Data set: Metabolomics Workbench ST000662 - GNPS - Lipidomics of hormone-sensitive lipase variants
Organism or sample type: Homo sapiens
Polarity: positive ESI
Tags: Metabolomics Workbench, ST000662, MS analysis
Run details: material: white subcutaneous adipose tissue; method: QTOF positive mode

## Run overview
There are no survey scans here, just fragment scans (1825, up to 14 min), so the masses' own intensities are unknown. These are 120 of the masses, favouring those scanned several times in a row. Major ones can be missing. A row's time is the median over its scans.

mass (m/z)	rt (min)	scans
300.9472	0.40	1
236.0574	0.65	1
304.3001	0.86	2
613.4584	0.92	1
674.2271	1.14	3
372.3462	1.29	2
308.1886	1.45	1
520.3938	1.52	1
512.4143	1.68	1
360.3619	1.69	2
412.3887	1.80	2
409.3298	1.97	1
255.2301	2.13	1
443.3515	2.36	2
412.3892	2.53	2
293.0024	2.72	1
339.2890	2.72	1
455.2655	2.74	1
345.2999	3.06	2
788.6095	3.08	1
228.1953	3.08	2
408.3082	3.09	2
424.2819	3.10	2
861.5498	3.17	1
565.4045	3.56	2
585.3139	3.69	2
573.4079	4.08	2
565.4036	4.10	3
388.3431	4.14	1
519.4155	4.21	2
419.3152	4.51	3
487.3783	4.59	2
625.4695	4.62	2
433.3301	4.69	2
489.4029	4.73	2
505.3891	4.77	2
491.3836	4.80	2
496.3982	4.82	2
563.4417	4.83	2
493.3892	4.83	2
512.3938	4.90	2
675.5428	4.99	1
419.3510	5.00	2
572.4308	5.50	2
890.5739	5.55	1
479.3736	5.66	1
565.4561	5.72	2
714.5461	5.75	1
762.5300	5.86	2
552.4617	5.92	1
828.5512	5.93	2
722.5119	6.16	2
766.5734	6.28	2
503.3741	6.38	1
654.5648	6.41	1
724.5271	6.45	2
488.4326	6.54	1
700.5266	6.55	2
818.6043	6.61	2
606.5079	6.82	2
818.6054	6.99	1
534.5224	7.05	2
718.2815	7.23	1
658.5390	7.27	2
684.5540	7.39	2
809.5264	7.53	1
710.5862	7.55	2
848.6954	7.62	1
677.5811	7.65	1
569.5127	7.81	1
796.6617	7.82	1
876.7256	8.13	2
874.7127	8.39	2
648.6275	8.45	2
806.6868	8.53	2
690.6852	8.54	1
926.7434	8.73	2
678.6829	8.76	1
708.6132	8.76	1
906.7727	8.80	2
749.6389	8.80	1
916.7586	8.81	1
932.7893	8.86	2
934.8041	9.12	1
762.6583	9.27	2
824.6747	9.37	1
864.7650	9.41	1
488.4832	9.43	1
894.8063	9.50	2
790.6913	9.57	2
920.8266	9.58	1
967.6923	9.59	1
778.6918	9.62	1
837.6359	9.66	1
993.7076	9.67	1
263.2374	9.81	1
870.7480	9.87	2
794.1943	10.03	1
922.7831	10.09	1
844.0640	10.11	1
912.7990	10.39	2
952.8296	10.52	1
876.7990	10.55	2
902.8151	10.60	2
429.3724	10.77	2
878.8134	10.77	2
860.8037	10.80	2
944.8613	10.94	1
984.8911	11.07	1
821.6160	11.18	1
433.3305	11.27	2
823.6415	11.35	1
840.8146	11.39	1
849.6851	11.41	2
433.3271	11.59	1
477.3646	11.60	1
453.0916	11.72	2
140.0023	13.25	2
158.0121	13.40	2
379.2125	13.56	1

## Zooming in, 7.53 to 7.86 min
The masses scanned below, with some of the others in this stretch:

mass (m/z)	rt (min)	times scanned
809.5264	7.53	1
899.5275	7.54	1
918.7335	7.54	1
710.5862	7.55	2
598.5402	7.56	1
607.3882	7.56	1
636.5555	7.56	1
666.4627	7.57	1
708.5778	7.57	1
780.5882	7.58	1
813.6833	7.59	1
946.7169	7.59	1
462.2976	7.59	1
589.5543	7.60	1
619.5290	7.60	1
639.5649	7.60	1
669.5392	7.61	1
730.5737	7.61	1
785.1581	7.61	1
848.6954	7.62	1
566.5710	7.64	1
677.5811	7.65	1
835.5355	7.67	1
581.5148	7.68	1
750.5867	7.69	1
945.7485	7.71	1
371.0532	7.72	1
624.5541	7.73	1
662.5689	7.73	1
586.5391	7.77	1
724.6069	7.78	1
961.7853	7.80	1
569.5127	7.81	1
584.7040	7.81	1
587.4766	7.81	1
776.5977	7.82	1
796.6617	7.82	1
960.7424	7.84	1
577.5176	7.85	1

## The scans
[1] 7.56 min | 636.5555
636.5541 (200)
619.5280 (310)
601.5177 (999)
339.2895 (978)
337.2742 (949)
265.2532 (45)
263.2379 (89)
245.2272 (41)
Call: Peaks explained: 601.5177 C39H69O4+, 339.2895 C21H39O3+. DG 18:1_18:2, C39H70O5, [M+NH4]+; diacylglycerol by its class-specific fragments. Chain lengths come from the fragments; sn-positions and double-bond positions are open.

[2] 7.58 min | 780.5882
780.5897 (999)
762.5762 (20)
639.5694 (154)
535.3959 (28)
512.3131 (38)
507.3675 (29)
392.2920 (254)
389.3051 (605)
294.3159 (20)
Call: Neutral losses: C2H8NO4P to 639.5694. Assigned ions: 639.5694 C43H75O3+, 512.3131 C27H47NO6P+, 392.2920 C20H43NO4P+, 389.3051 C25H41O3+. Tentatively the lipid PE O-40:5 (C45H82NO7P, [M+H]+).

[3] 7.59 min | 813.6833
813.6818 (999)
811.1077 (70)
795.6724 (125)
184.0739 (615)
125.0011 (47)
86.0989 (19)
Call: Assigned product ions: 795.6724 C47H92N2O5P+, 184.0739 C5H15NO4P+, 125.0011 C2H6O4P+. SM 42:2;O2, C47H93N2O6P, [M+H]+; sphingomyelin by its class-specific fragments.

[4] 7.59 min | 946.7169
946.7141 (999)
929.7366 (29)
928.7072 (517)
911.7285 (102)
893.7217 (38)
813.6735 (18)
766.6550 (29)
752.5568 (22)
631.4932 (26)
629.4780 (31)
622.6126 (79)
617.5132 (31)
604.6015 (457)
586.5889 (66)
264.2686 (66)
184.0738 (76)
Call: Assigned ions: 928.7072 C52H98NO12+, 622.6126 C40H80NO3+, 604.6015 C40H78NO2+. C52H100NO13+; most likely C52H99NO13 as [M+H]+. No structure assigned. Likely class: Sphingolipids.

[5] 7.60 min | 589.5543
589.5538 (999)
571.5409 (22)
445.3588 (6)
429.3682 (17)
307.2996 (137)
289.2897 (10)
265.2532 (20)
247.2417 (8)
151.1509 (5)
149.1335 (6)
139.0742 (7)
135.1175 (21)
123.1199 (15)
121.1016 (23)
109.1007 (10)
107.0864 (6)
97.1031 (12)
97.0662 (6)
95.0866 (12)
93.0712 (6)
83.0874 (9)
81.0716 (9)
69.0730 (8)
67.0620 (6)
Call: Peaks explained: 307.2996 C21H39O+, 135.1175 C10H15+, 121.1016 C9H13+. Best ion formula, uncertain: C39H73O3+.

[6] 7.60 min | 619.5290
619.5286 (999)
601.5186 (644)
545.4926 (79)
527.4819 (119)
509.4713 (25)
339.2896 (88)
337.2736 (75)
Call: Comes out with scan 1, and together they fit one molecule, C39H70O5, as [M+NH4]+ there and [M+H]+ here. So this ion is probably C39H71O5+.

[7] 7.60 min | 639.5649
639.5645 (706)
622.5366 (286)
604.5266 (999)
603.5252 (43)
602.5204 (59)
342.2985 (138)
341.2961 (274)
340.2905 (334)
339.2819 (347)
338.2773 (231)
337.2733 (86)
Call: The ion is C38H75N2O5+. Another ion of the same compound would help confirm this.

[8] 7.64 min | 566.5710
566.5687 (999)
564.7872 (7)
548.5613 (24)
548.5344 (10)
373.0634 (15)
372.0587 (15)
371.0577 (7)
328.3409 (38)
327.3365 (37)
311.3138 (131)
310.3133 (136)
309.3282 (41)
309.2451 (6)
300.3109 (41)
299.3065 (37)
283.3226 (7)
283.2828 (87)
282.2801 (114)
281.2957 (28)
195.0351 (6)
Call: Neutral losses: H2O to 548.5613. The ion is C36H73N2O2+. What was isolated is the M+1 isotope of that ion.

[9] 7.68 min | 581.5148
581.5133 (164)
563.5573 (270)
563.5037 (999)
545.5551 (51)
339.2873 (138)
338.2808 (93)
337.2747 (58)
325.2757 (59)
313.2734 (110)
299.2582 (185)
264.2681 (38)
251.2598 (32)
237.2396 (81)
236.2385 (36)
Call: Fragment formulas: 563.5037 C36H67O4+, 325.2757 C20H37O3+, 313.2734 C19H37O3+, 299.2582 C18H35O3+. C36H69O5+; most likely C36H68O5 as [M+H]+. No structure assigned. Likely class: Glycerolipids.

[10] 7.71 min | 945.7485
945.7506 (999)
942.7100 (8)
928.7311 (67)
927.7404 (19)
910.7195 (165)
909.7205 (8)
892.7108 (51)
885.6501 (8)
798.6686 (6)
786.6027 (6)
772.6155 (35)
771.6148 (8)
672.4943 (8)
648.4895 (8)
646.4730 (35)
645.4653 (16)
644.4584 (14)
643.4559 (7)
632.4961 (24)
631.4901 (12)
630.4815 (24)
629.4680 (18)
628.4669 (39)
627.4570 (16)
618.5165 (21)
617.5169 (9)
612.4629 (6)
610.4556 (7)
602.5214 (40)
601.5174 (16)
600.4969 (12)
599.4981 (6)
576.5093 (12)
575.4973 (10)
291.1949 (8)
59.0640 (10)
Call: Neutral losses: H2O to 927.7404, H2O + NH3 to 910.7195. No confident formula. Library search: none.

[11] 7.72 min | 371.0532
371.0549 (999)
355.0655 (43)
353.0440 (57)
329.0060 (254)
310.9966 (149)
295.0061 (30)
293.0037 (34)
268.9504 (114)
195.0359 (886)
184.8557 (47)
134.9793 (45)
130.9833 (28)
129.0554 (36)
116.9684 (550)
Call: Reads as metal adduct ion.

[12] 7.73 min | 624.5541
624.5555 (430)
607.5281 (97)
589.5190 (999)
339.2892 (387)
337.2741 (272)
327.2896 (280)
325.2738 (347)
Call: Assigned ions: 589.5190 C38H69O4+, 339.2892 C21H39O3+, 325.2738 C20H37O3+. [M+NH4]+ of DG 35:2, C38H70O5 (rule-based lipid annotation). Only the total of carbons and double bonds is known.

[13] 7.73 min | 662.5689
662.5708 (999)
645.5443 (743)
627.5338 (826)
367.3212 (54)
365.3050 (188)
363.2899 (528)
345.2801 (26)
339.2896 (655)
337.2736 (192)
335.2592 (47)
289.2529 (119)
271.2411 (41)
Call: Peaks explained: 645.5443 C41H73O5+, 627.5338 C41H71O4+, 365.3050 C23H41O3+, 363.2899 C23H39O3+, 339.2896 C21H39O3+, 337.2736 C21H37O3+. Fragments are those of a diacylglycerol. Mass fits DG 38:4, C41H72O5, as [M+NH4]+. Only the total of carbons and double bonds is known.

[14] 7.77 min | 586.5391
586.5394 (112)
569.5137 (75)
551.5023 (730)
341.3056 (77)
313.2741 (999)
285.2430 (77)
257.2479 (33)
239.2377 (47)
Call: Peaks explained: 551.5023 C35H67O4+, 341.3056 C21H41O3+, 313.2741 C19H37O3+, 285.2430 C17H33O3+. The fragments point to diacylglycerol: DG 16:0_16:0, C35H68O5, [M+NH4]+. Branching and the place of the chain on the backbone are not determined.

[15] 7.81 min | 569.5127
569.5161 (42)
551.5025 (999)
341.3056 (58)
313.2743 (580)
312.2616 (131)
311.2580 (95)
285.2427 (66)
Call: Comes out with scan 14, and the two masses fit one molecule, C35H68O5, as [M+NH4]+ there and [M+H]+ here. The ion is then C35H69O5+.

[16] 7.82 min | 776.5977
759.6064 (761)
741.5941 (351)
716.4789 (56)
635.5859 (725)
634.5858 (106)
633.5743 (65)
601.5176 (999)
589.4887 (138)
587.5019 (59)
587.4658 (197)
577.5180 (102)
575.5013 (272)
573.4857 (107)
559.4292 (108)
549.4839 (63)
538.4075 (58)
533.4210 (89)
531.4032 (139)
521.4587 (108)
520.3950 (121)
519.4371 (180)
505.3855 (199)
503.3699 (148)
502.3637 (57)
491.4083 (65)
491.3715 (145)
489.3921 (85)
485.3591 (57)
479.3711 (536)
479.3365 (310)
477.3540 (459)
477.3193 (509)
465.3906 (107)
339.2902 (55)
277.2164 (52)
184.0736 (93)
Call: Peaks explained: 601.5176 C39H69O4+, 587.4658 C37H63O5+, 575.5013 C37H67O4+, 479.3711 C29H51O5+, 479.3365 C28H47O6+, 477.3193 C28H45O6+. Best ion formula, uncertain: C46H82NO8+.

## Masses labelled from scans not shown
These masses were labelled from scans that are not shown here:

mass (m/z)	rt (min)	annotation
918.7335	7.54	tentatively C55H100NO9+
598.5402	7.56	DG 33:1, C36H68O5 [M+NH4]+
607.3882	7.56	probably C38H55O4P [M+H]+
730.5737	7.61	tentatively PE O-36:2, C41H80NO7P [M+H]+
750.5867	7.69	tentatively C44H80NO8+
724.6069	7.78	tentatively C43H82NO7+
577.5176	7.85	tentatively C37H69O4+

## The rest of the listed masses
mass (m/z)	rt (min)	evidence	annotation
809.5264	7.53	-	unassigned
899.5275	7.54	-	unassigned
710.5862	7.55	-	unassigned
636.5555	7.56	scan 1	DG 18:1_18:2, C39H70O5 [M+NH4]+
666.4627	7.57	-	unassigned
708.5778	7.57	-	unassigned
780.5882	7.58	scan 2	tentatively PE O-40:5, C45H82NO7P [M+H]+
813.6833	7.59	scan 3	SM 42:2;O2, C47H93N2O6P [M+H]+
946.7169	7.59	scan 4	probably C52H99NO13 [M+H]+
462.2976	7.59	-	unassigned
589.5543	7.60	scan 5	tentatively C39H73O3+
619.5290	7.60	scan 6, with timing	probably [M+H]+ of the molecule that gives 636.5555 (DG 18:1_18:2)
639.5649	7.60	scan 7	probably C38H75N2O5+
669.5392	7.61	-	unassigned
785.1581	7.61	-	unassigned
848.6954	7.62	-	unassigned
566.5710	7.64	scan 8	perhaps an isotope peak of C36H73N2O2+
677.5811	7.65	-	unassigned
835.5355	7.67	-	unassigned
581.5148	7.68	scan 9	probably C36H68O5 [M+H]+
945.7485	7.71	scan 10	unassigned
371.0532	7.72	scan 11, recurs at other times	probably a metal adduct ion (perhaps background, or a peak's tail)
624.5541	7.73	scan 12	DG 35:2, C38H70O5 [M+NH4]+
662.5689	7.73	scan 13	DG 38:4, C41H72O5 [M+NH4]+
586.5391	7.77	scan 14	DG 16:0_16:0, C35H68O5 [M+NH4]+
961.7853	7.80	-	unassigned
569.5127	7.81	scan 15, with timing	probably [M+H]+ of the molecule that gives 586.5391 (DG 16:0_16:0)
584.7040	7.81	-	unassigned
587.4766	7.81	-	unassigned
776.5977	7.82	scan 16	tentatively C46H82NO8+
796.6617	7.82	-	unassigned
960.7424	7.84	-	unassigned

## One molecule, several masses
- At 7.56 min, 2 masses probably come from one molecule, DG 18:1_18:2 (C39H70O5): 636.5555 [M+NH4]+ and 619.5290 [M+H]+.
- At 7.77 min, 2 masses probably come from one molecule, DG 16:0_16:0 (C35H68O5): 586.5391 [M+NH4]+ and 569.5127 [M+H]+.